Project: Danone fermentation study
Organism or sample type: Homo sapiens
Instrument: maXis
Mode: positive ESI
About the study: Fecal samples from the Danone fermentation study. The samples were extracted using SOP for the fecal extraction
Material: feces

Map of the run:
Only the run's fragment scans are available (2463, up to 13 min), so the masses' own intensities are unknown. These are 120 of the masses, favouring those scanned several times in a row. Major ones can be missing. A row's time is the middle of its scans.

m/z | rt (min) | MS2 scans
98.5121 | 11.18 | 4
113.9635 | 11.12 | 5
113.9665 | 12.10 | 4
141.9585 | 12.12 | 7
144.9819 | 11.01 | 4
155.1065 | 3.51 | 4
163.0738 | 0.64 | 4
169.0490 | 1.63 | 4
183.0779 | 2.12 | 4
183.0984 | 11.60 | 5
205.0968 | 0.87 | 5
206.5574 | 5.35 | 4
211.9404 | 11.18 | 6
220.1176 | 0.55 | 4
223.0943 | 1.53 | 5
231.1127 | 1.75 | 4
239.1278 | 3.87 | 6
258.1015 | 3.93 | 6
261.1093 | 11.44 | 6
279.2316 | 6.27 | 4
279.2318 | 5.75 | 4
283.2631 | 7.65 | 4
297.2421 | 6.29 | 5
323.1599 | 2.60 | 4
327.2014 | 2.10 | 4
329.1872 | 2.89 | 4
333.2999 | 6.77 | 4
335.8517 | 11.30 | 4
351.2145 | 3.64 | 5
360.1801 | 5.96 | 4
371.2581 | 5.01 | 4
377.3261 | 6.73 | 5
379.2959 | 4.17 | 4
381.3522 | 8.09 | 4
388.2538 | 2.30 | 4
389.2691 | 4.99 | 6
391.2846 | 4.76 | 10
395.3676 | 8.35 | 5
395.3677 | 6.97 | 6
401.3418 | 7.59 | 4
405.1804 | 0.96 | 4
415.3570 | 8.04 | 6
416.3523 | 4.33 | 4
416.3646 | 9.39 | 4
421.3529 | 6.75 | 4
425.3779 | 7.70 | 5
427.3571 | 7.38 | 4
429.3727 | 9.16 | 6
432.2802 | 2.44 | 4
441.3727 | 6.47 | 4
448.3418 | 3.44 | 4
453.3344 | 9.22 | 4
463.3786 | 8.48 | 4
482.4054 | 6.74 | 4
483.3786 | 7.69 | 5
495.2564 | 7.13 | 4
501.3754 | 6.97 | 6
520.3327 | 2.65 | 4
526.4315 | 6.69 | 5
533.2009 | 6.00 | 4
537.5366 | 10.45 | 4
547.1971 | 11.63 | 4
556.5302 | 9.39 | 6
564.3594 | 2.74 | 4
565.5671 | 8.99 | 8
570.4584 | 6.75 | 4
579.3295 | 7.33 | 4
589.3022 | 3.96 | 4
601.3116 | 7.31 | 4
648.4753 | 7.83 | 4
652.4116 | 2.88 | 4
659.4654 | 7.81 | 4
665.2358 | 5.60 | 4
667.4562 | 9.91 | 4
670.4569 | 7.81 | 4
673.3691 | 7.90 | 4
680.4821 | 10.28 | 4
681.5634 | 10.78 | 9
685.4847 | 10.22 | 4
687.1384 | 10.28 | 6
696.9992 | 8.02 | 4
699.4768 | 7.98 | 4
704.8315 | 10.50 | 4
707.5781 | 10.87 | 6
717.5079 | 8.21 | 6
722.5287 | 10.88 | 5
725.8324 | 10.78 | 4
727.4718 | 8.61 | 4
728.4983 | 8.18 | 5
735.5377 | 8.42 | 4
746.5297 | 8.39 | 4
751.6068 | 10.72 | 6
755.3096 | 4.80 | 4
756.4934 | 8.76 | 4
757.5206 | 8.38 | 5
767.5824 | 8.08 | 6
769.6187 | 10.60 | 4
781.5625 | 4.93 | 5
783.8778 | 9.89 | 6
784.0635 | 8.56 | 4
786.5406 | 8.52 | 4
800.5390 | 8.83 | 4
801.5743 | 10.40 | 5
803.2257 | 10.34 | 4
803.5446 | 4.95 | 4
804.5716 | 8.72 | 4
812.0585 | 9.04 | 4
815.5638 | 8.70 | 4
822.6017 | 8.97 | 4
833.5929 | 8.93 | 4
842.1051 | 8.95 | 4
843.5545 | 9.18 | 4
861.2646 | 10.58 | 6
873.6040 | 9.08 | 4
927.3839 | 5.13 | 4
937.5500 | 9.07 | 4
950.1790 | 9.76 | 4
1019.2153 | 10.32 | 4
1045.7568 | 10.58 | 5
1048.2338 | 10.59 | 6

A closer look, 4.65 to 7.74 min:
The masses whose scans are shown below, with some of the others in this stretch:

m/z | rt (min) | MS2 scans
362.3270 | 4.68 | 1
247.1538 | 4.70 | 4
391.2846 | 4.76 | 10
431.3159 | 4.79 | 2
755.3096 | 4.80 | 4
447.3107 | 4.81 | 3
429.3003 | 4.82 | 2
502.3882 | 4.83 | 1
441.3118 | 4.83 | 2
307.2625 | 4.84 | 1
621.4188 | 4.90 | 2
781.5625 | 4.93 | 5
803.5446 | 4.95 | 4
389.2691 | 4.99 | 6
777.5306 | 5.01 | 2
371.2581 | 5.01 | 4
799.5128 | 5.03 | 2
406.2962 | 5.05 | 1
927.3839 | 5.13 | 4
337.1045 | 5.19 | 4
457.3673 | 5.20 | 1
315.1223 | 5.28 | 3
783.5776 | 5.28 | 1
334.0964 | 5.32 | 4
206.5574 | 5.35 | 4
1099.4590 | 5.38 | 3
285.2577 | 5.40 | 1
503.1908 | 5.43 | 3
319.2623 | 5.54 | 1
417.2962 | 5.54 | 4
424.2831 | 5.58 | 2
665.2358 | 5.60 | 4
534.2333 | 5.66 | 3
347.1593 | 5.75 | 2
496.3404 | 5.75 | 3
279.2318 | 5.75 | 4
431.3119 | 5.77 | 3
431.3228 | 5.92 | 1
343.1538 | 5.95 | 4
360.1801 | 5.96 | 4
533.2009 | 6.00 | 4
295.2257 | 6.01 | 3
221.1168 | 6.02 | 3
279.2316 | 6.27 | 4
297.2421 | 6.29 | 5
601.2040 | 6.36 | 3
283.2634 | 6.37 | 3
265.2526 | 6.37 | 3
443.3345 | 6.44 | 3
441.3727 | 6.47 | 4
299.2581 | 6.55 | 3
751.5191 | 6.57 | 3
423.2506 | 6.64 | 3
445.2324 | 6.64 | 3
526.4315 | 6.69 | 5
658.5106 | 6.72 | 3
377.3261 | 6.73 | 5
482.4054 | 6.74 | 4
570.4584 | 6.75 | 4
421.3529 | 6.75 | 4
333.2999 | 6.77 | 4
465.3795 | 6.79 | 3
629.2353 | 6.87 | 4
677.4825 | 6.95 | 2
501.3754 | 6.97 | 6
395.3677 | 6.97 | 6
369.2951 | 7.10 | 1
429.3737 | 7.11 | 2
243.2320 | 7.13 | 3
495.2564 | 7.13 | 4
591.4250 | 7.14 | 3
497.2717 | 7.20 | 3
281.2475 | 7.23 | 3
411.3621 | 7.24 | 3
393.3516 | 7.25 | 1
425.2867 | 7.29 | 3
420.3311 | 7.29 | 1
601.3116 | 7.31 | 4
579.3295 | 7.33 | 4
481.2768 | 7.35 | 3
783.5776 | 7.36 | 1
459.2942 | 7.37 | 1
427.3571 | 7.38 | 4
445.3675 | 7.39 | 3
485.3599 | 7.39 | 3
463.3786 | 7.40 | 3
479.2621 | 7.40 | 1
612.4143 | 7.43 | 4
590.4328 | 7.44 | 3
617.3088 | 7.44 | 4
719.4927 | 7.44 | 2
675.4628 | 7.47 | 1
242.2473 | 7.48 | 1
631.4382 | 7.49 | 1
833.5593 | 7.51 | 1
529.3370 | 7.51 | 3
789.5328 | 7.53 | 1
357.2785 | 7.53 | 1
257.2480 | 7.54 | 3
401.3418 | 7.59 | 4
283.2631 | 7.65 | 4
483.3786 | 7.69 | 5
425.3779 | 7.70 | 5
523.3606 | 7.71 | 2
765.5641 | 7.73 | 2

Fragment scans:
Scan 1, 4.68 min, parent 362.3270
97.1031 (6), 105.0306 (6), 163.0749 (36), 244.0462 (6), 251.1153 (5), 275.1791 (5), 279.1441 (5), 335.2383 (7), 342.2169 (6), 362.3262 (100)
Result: No annotation.

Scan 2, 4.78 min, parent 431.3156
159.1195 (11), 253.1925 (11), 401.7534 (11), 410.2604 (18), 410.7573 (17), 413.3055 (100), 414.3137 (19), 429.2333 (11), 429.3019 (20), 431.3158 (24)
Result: The ion is C27H43O4+. Confidence 0.99.
Peak formulas, by exact mass: 413.3055 = C27H41O3+ (H2O lost); 414.3137 = C27H42O3+•; 431.3158 = precursor

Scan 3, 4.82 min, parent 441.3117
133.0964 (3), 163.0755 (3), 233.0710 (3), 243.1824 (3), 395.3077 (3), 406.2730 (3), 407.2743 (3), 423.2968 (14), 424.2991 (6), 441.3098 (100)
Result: Best ion formula, uncertain: C27H41N2O3+. A better scan would help confirm this.

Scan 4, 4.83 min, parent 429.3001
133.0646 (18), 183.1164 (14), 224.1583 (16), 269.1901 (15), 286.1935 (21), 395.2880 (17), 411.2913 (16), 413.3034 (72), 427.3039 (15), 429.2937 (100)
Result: Candidate ion formulas, none certain: C27H41O4+ 0.65. If C27H41O4+: fragments: 269.1901 C19H25O+, 183.1164 C14H15+, 133.0646 C9H9O+.

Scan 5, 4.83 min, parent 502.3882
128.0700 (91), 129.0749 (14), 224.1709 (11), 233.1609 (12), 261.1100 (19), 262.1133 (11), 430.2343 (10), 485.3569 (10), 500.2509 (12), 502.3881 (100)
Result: Best ion formula, uncertain: C31H52NO4+. Confidence 0.57.
Peak formulas, by exact mass: 128.0700 = C6H10NO2+; 502.3881 = precursor

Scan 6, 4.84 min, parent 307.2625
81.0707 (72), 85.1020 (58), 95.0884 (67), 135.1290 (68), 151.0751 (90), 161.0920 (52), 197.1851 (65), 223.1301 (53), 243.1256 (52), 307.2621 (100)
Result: Best ion formula, uncertain: C20H35O2+.

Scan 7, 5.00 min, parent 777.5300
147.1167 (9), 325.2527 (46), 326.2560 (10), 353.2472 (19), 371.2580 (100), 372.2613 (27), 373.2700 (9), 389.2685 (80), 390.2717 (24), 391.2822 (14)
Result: The ion is C48H73O8+. Confidence 1.00. Class: Steroids and steroid derivatives.
Peak formulas, by exact mass: 147.1167 = C11H15+; 325.2527 = C23H33O+; 353.2472 = C24H33O2+; 371.2580 = C24H35O3+; 389.2685 = C24H37O4+; 391.2822 = C24H39O4+

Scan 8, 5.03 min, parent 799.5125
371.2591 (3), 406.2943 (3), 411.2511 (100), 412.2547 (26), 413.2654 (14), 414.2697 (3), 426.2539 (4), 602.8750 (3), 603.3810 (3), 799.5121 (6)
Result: The ion is C48H72NaO8+. Confidence 0.99. Class: Steroids and steroid derivatives.
Peak formulas, by exact mass: 413.2654 = C24H38NaO4+; 799.5121 = precursor

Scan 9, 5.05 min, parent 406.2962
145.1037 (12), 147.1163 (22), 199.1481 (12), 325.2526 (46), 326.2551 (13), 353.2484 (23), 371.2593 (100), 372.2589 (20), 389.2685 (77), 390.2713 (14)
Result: The ion is C24H40NO4+. A better scan would help confirm this. Confidence 0.97.
Peak formulas, by exact mass: 147.1163 = C11H15+; 199.1481 = C15H19+; 325.2526 = C23H33O+; 353.2484 = C24H33O2+ (2 H2O + NH3 lost); 389.2685 = C24H37O4+ (NH3 lost)
Possible structures for C24H36O4 [M+NH4]+ (probability): 3,12-Diketocholanic acid, CC(CCC(=O)O)C1CCC2C3CCC4CC(=O)CCC4(C)C3CC(=O)C12C, p=23%; 3,7-Diketocholanic acid, CC(CCC(=O)O)C1CCC2C3C(=O)CC4CC(=O)CCC4(C)C3CCC12C, p=5%; other, p=72%

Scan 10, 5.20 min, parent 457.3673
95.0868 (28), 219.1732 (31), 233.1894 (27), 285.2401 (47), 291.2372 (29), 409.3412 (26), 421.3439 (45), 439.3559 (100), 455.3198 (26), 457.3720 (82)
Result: Losses from the precursor: H2O to 439.3559.

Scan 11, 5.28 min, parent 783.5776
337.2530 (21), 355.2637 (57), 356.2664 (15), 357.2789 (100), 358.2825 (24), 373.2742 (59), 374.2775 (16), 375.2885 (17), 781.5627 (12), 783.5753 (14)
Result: Tentatively CC(CCC(=O)O)C1CCC2C3C(O)CC4CC(OC(=O)CCC(C)C5CCC6C7C(O)CC8CC(O)CCC8(C)C7CC(O)C56C)CCC4(C)C3CCC12C or a related isomer (C48H78O8, [M+H]+). Confidence 0.52.
Peak formulas, by exact mass: 337.2530 = C24H33O+; 355.2637 = C24H35O2+; 357.2789 = C24H37O2+; 373.2742 = C24H37O3+; 375.2885 = C24H39O3+; 783.5753 = precursor
Possible structures for C48H78O8 [M+H]+ (probability): CC(CCC(=O)O)C1CCC2C3C(O)CC4CC(OC(=O)CCC(C)C5CCC6C7C(O)CC8CC(O)CCC8(C)C7CC(O)C56C)CCC4(C)C3CCC12C, p=38%; CC(CCC(=O)OC1CCC2(C)C(C1)CC(O)C1C2CC(O)C2(C)C(C(C)CCC(=O)O)CCC12)C1CCC2C3CCC4CC(O)CCC4(C)C3CC(O)C12C, p=10%; CC(CCC(=O)OC1CCC2(C)C(C1)CC(O)C1C2CC(O)C2(C)C(C(C)CCC(=O)O)CCC12)C1CCC2C3C(O)CC4CC(O)CCC4(C)C3CCC12C, p=7%; other, p=45%

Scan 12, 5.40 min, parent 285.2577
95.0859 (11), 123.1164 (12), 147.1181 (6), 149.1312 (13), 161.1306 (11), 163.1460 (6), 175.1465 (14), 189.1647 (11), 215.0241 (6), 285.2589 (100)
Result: Best ion formula, uncertain: C21H33+.

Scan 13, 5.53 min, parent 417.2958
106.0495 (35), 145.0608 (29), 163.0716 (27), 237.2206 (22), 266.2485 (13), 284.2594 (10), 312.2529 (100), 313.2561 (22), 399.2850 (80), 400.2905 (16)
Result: Ion C21H41N2O6+, likely [M+H]+ of C21H40N2O6; structure open. Confidence 0.97. Class: Carboxylic acids and derivatives.
Peak formulas, by exact mass: 106.0495 = C3H8NO3+; 145.0608 = C5H9N2O3+; 163.0716 = C5H11N2O4+; 237.2206 = C16H29O+; 266.2485 = C17H32NO+; 312.2529 = C18H34NO3+; 399.2850 = C21H39N2O5+ (H2O lost)
Possible structures for C21H40N2O6 [M+H]+ (probability): CCCCCCCCCCCCCC(O)CC(=O)NCC(=O)NC(CO)C(=O)O (in silico), p=20%; CC(C)CCCCCCCCCCC(O)CC(=O)NCC(=O)NC(CO)C(=O)O (in silico), p=4%; other, p=76%

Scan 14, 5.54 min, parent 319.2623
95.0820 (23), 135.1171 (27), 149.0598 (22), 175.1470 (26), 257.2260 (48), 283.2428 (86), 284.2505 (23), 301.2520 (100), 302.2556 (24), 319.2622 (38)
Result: The ion is C21H35O2+. Confidence 0.99. Class: Steroids and steroid derivatives.
Peak formulas, by exact mass: 135.1171 = C10H15+; 149.0598 = C9H9O2+; 175.1470 = C13H19+; 257.2260 = C19H29+ (C2H6O2 lost); 283.2428 = C21H31+ (2 H2O lost); 284.2505 = C21H32+•; 301.2520 = C21H33O+ (H2O lost); 319.2622 = precursor

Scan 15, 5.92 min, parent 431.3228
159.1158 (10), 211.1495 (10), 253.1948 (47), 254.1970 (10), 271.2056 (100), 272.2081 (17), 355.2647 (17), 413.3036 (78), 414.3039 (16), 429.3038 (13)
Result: Not annotated.

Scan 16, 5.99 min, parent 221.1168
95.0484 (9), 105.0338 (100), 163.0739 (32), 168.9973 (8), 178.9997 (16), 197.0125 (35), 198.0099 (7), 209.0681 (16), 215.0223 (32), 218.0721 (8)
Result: Ion C13H17O3+, likely [M+H]+ of C13H16O3; structure open.

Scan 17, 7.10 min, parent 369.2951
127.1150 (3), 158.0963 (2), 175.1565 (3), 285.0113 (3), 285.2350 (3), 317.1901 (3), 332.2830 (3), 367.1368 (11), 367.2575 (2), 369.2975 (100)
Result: Fragments with one fitting formula: 158.0963 C11H12N+.

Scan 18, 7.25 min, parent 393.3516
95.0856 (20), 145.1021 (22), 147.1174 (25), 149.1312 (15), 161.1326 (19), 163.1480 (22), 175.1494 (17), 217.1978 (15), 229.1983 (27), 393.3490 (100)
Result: The ion is C29H45+. This ion alone may not settle the call.

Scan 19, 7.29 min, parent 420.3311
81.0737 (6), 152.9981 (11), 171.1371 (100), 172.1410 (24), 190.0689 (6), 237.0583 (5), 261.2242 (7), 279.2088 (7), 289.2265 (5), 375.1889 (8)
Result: Tentatively Triethylene glycol bis(2-ethylhexanoate), CCCCC(CC)C(=O)OCCOCCOCCOC(=O)C(CC)CCCC or a related isomer (C22H42O6, [M+NH4]+). A better scan would help confirm this. Confidence 0.54.
Peak formulas, by exact mass: 171.1371 = C10H19O2+
Possible structures for C22H42O6 [M+NH4]+ (probability): Triethylene glycol bis(2-ethylhexanoate), CCCCC(CC)C(=O)OCCOCCOCCOC(=O)C(CC)CCCC, p=11%; other, p=89%

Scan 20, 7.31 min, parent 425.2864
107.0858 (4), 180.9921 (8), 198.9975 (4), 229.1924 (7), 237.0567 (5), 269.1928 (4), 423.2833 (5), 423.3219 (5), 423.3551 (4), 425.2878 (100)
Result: Comes out with scan 19, and together they fit one molecule, C22H42O6, as [M+NH4]+ there and [M+Na]+ here. So this ion is probably C22H42NaO6+.

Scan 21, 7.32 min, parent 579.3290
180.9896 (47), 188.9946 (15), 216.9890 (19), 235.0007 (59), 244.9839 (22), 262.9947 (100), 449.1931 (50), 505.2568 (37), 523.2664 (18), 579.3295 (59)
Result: Best ion formula, uncertain: C28H52O10P+. Confidence 0.67.
Peak formulas, by exact mass: 180.9896 = C4H6O6P+; 188.9946 = C6H6O5P+; 216.9890 = C7H6O6P+; 235.0007 = C7H8O7P+; 244.9839 = C8H6O7P+; 262.9947 = C8H8O8P+; 449.1931 = C20H34O9P+; 505.2568 = C24H42O9P+ (C4H10O lost); 523.2664 = C24H44O10P+ (C4H8 lost); 579.3295 = precursor

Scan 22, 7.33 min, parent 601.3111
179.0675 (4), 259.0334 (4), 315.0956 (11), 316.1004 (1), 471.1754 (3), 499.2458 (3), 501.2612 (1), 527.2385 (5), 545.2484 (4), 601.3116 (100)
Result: Ion C28H51NaO10P+, likely [M+Na]+ of C28H51O10P; structure open. Confidence 0.84.
Peak formulas, by exact mass: 179.0675 = C8H12NaO3+; 259.0334 = C8H13NaO6P+; 315.0956 = C12H21NaO6P+; 471.1754 = C20H33NaO9P+; 499.2458 = C25H40O8P+; 501.2612 = C25H42O8P+; 527.2385 = C24H41NaO9P+ (C4H10O lost); 545.2484 = C24H43NaO10P+ (C4H8 lost); 601.3116 = precursor

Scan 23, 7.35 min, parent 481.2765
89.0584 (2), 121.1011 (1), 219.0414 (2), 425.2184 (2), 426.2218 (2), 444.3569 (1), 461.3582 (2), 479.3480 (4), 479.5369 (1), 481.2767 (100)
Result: The ion is C24H42NaO8+. This ion alone may not settle the call.

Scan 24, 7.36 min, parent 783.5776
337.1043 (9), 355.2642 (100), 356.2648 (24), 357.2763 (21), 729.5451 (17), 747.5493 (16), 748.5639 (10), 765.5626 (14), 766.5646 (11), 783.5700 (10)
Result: Tentatively CC(CCC(=O)O)C1CCC2C3C(O)CC4CC(OC(=O)CCC(C)C5CCC6C7C(O)CC8CC(O)CCC8(C)C7CC(O)C56C)CCC4(C)C3CCC12C or a related isomer (C48H78O8, [M+H]+). A better scan would help confirm this. Confidence 0.51.
Peak formulas, by exact mass: 355.2642 = C24H35O2+; 729.5451 = C48H73O5+ (3 H2O lost); 765.5626 = C48H77O7+ (H2O lost); 783.5700 = precursor
Possible structures for C48H78O8 [M+H]+ (probability): CC(CCC(=O)O)C1CCC2C3C(O)CC4CC(OC(=O)CCC(C)C5CCC6C7C(O)CC8CC(O)CCC8(C)C7CC(O)C56C)CCC4(C)C3CCC12C, p=31%; CC(CCC(=O)OC1CCC2(C)C(C1)CC(O)C1C2CC(O)C2(C)C(C(C)CCC(=O)O)CCC12)C1CCC2C3CCC4CC(O)CCC4(C)C3CC(O)C12C, p=8%; CC(CCC(=O)OC1CCC2(C)C(C1)CC(O)C1C2CC(O)C2(C)C(C(C)CCC(=O)O)CCC12)C1CCC2C3C(O)CC4CC(O)CCC4(C)C3CCC12C, p=5%; other, p=56%

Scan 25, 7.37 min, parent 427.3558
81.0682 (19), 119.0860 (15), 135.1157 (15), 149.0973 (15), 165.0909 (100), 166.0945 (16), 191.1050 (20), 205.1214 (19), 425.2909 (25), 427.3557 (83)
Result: Ion C29H47O2+, likely [M+H]+ of C29H46O2; structure open. Confidence 0.83.
Peak formulas, by exact mass: 119.0860 = C9H11+; 135.1157 = C10H15+; 165.0909 = C10H13O2+; 205.1214 = C13H17O2+; 427.3557 = precursor
Possible structures for C29H46O2 [M+H]+ (probability): CC(C)=CCCC(C)=CCCC(C)CCCC1(C)CCc2c(C)c(O)c(C)c(C)c2O1, p=21%; Cc1c(C)c2c(c(C)c1O)CCC(C)(CCCC(C)CC=CC(C)C=CCC(C)C)O2, p=10%; C=CC(C(C)CCC=C(C)CCCC(C)C)C1(C)CCc2c(C)c(O)c(C)c(C)c2O1, p=4%; other, p=65%

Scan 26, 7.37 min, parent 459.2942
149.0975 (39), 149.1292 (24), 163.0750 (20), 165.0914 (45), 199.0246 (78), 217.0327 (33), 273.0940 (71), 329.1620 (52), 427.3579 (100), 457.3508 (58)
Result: Best ion formula, uncertain: C24H43O8+. A better scan would help confirm this. Much of the strong signal is not assigned to this ion.

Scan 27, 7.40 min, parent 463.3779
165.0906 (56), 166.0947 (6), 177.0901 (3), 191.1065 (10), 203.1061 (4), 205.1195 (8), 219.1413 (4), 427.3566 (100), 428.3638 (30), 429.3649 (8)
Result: Tentatively Cc1c(C)c2c(c(C)c1O)CCC(C)(CCCC(C)CCCC(C)(O)CCCC(C)(C)O)O2 or a related isomer (C29H50O4, [M+H]+). Confidence 0.51. Class: Prenol lipids.
Peak formulas, by exact mass: 165.0906 = C10H13O2+; 191.1065 = C12H15O2+; 203.1061 = C13H15O2+; 427.3566 = C29H47O2+ (2 H2O lost); 428.3638 = C29H48O2+•
Possible structures for C29H50O4 [M+H]+ (probability): Cc1c(C)c2c(c(C)c1O)CCC(C)(CCCC(C)CCCC(C)(O)CCCC(C)(C)O)O2, p=37%; CC1=C(C)C(=O)C(CCC(C)(O)CCCC(C)CCCC(C)CCCC(C)(C)O)=C(C)C1=O, p=10%; Cc1c(C)c2c(c(C)c1O)CCC(C)(CCCC(C)CC(O)CC(C)CCCC(C)(C)O)O2, p=9%; Cc1c(C)c2c(c(C)c1O)CC(O)C(C)(CCCC(C)CCCC(C)CCCC(C)CO)O2 (in silico), p=4%; other, p=40%

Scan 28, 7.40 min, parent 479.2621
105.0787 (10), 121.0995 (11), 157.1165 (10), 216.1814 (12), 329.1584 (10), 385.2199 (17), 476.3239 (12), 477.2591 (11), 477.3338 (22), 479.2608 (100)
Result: Best ion formula, uncertain: C24H40NaO8+. A better scan would help confirm this.

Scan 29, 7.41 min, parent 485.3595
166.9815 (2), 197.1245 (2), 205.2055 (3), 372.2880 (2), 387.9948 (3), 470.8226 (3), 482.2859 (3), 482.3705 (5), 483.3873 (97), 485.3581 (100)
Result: Comes out with scan 27, and the two masses fit one molecule, C29H50O4, as [M+H]+ there and [M+Na]+ here. So this ion is probably C29H50NaO4+.

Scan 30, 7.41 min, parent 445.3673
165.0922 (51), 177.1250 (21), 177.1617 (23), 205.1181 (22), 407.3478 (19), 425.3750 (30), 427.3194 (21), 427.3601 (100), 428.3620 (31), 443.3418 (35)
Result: Elutes with scan 27, and together they fit one molecule, C29H50O4, as [M+H]+ there and [M+H-H2O]+ here. That would make the ion C29H49O3+.

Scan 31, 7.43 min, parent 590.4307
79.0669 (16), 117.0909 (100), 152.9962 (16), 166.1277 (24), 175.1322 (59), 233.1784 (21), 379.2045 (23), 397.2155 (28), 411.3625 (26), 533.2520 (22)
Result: Fragments with one fitting formula: 117.0909 C6H13O2+.

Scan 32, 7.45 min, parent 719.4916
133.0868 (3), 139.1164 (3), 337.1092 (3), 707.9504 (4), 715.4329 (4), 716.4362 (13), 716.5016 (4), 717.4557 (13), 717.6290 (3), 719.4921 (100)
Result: The ion is C36H72NaO12+. This ion alone may not settle the call.

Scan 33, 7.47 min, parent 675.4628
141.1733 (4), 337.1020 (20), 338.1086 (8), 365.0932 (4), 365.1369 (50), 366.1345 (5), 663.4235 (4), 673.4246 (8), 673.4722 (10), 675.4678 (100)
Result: Best ion formula, uncertain: C34H68NaO11+. This ion alone may not settle the call.

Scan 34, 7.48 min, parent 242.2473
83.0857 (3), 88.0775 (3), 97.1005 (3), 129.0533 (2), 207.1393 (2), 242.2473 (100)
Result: The ion is C15H32NO+.

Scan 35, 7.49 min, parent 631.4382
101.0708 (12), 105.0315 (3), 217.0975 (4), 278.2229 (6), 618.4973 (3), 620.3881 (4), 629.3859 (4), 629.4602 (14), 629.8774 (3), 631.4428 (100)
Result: Fragments with one fitting formula: 101.0708 C4H9N2O+.

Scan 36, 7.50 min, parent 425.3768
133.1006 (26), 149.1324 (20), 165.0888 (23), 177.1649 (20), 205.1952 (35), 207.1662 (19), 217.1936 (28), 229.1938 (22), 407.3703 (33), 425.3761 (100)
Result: The ion is C30H49O+.

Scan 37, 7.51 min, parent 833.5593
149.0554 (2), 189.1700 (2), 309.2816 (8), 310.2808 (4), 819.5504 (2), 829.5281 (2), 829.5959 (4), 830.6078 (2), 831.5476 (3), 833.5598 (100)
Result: Best ion formula, uncertain: C42H82NaO14+. This ion alone may not settle the call.

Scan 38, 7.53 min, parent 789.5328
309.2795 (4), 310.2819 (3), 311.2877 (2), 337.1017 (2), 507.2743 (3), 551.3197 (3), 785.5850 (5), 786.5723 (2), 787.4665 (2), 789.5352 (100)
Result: The ion is C40H78NaO13+. This ion alone may not settle the call.

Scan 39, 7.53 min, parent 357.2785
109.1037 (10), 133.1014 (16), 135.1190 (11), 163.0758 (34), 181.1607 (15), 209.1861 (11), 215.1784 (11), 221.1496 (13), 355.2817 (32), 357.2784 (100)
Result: The ion is C24H37O2+.

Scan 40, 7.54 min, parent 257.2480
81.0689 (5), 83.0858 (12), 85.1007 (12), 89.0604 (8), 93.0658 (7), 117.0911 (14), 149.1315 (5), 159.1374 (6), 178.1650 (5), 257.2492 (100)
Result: Candidate ion formulas, none certain: C16H33O2+ 0.53. If right, neutral C16H32O2, [M+H]+. If C16H33O2+: fragments: 159.1374 C9H19O2+, 117.0911 C6H13O2+, 85.1007 C6H13+, 83.0858 C6H11+, 81.0689 C6H9+.

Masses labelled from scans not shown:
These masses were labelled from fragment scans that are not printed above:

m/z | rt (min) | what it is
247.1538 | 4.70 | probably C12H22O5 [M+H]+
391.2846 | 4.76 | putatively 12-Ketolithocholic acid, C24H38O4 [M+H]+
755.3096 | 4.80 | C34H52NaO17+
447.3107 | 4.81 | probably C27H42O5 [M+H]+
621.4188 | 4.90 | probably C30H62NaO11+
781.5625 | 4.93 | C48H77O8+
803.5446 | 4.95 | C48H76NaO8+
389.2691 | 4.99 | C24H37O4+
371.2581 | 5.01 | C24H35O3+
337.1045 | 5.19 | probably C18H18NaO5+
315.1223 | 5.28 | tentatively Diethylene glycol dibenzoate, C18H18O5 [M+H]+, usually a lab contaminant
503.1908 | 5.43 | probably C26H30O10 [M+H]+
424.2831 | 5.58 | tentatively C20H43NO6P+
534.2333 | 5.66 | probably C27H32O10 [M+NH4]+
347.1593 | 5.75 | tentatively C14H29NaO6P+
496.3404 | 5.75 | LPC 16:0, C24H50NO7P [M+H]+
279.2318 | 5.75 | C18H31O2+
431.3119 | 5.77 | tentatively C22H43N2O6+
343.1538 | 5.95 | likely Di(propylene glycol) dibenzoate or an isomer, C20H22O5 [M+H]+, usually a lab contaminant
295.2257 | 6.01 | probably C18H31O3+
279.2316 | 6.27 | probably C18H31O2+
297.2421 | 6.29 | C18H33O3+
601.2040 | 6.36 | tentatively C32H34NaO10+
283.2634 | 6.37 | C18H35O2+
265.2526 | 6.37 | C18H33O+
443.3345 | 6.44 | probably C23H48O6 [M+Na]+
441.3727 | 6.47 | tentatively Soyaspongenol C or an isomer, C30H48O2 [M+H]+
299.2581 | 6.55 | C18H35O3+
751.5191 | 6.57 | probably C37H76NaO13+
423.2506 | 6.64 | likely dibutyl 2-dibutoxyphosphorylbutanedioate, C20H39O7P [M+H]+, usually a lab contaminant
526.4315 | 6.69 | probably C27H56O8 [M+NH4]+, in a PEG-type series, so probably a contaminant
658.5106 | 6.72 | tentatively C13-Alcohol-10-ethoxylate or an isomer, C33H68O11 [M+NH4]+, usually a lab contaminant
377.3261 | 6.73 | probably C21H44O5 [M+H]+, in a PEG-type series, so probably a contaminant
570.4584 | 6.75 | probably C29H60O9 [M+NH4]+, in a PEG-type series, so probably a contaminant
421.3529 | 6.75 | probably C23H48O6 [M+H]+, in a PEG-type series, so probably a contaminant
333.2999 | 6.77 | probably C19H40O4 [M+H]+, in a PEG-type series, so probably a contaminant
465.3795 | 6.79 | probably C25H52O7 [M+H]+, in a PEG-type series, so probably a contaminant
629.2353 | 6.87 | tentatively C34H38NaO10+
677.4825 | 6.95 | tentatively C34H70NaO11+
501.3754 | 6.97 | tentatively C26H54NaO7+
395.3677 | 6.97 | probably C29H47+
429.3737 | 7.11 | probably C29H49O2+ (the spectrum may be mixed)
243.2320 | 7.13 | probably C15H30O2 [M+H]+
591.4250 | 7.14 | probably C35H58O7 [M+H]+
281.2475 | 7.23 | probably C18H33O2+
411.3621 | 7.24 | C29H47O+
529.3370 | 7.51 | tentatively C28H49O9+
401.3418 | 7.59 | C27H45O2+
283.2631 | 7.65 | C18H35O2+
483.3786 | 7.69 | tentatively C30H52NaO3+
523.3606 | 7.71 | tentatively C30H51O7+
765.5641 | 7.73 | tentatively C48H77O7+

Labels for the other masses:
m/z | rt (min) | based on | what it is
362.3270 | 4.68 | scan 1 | unknown
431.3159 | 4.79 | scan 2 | C27H43O4+
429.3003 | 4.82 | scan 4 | unknown
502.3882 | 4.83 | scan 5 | tentatively C31H52NO4+
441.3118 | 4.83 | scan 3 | tentatively C27H41N2O3+
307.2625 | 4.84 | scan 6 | tentatively C20H35O2+
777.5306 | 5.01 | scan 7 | C48H73O8+
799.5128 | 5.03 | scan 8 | C48H72NaO8+
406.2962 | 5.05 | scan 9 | probably C24H40NO4+
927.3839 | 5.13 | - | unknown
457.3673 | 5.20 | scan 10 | unknown
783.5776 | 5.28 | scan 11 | tentatively CC(CCC(=O)O)C1CCC2C3C(O)CC4CC(OC(=O)CCC(C)C5CCC6C7C(O)CC8CC(O)CCC8(C)C7CC(O)C56C)CCC4(C)C3CCC12C or an isomer, C48H78O8 [M+H]+
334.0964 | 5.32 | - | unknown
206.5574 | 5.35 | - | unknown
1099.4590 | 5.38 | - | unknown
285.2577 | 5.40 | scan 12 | tentatively C21H33+
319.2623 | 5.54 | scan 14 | C21H35O2+
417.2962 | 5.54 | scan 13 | probably C21H40N2O6 [M+H]+
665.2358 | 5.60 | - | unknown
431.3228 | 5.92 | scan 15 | unknown
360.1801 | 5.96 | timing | probably [M+NH4]+ of the molecule that gives 343.1538 (likely Di(propylene glycol) dibenzoate or an isomer), usually a lab contaminant
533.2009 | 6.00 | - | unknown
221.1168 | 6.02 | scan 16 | probably C13H16O3 [M+H]+
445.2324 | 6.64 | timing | probably [M+Na]+ of the molecule that gives 423.2506 (likely dibutyl 2-dibutoxyphosphorylbutanedioate), usually a lab contaminant
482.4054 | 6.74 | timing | probably [M+NH4]+ of the molecule that gives 465.3795 (C25H52O7), in a PEG-type series, so probably a contaminant
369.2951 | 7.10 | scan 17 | unknown
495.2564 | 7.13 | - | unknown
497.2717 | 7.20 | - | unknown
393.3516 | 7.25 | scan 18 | probably C29H45+
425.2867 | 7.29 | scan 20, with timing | probably [M+Na]+ of the molecule that gives 420.3311 (tentatively Triethylene glycol bis(2-ethylhexanoate) or an isomer), usually a lab contaminant
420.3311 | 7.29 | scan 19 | tentatively Triethylene glycol bis(2-ethylhexanoate) or an isomer, C22H42O6 [M+NH4]+, usually a lab contaminant
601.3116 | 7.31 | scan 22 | probably C28H51O10P [M+Na]+
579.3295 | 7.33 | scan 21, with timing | probably [M+H]+ of the molecule that gives 601.3116 (C28H51O10P)
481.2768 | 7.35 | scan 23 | probably C24H42NaO8+
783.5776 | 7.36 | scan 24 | tentatively CC(CCC(=O)O)C1CCC2C3C(O)CC4CC(OC(=O)CCC(C)C5CCC6C7C(O)CC8CC(O)CCC8(C)C7CC(O)C56C)CCC4(C)C3CCC12C or an isomer, C48H78O8 [M+H]+
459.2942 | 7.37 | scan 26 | tentatively C24H43O8+ (the spectrum may be mixed)
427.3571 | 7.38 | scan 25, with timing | probably [M+H-2H2O]+ of the molecule that gives 463.3786 (C29H50O4)
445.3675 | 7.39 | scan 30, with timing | probably [M+H-H2O]+ of the molecule that gives 463.3786 (C29H50O4)
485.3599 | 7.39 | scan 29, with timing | probably [M+Na]+ of the molecule that gives 463.3786 (C29H50O4)
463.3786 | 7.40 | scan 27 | tentatively Cc1c(C)c2c(c(C)c1O)CCC(C)(CCCC(C)CCCC(C)(O)CCCC(C)(C)O)O2 or an isomer, C29H50O4 [M+H]+
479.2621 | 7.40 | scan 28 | tentatively C24H40NaO8+
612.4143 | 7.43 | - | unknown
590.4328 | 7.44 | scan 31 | unknown
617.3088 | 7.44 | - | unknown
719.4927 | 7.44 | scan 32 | probably C36H72NaO12+
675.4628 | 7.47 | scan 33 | tentatively C34H68NaO11+
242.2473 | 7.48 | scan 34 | probably C15H32NO+
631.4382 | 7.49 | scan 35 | unknown
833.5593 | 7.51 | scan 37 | tentatively C42H82NaO14+, in a PEG-type series, so probably a contaminant
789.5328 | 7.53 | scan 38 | probably C40H78NaO13+, in a PEG-type series, so probably a contaminant
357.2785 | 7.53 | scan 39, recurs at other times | probably C24H37O2+ (perhaps background, or a peak's tail)
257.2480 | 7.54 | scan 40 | unknown
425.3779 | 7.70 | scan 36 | probably C30H49O+

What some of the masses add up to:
- At 5.95 min, 2 masses probably come from one molecule, likely Di(propylene glycol) dibenzoate or an isomer (C20H22O5), usually a lab contaminant: 343.1538 [M+H]+ and 360.1801 [M+NH4]+.
- At 6.64 min, 2 masses probably come from one molecule, likely dibutyl 2-dibutoxyphosphorylbutanedioate (C20H39O7P), usually a lab contaminant: 423.2506 [M+H]+ and 445.2324 [M+Na]+.
- At 6.79 min, 2 masses probably come from one molecule, C25H52O7, in a PEG-type series, so probably a contaminant: 465.3795 [M+H]+ and 482.4054 [M+NH4]+.
- At 7.29 min, 2 masses probably come from one molecule, tentatively Triethylene glycol bis(2-ethylhexanoate) or an isomer (C22H42O6), usually a lab contaminant: 420.3311 [M+NH4]+ and 425.2867 [M+Na]+.
- At 7.31 min, 2 masses probably come from one molecule, C28H51O10P: 601.3116 [M+Na]+ and 579.3295 [M+H]+.
- At 7.40 min, 4 masses probably come from one molecule, tentatively Cc1c(C)c2c(c(C)c1O)CCC(C)(CCCC(C)CCCC(C)(O)CCCC(C)(C)O)O2 or an isomer (C29H50O4): 463.3786 [M+H]+, 485.3599 [M+Na]+, 445.3675 [M+H-H2O]+ and 427.3571 [M+H-2H2O]+.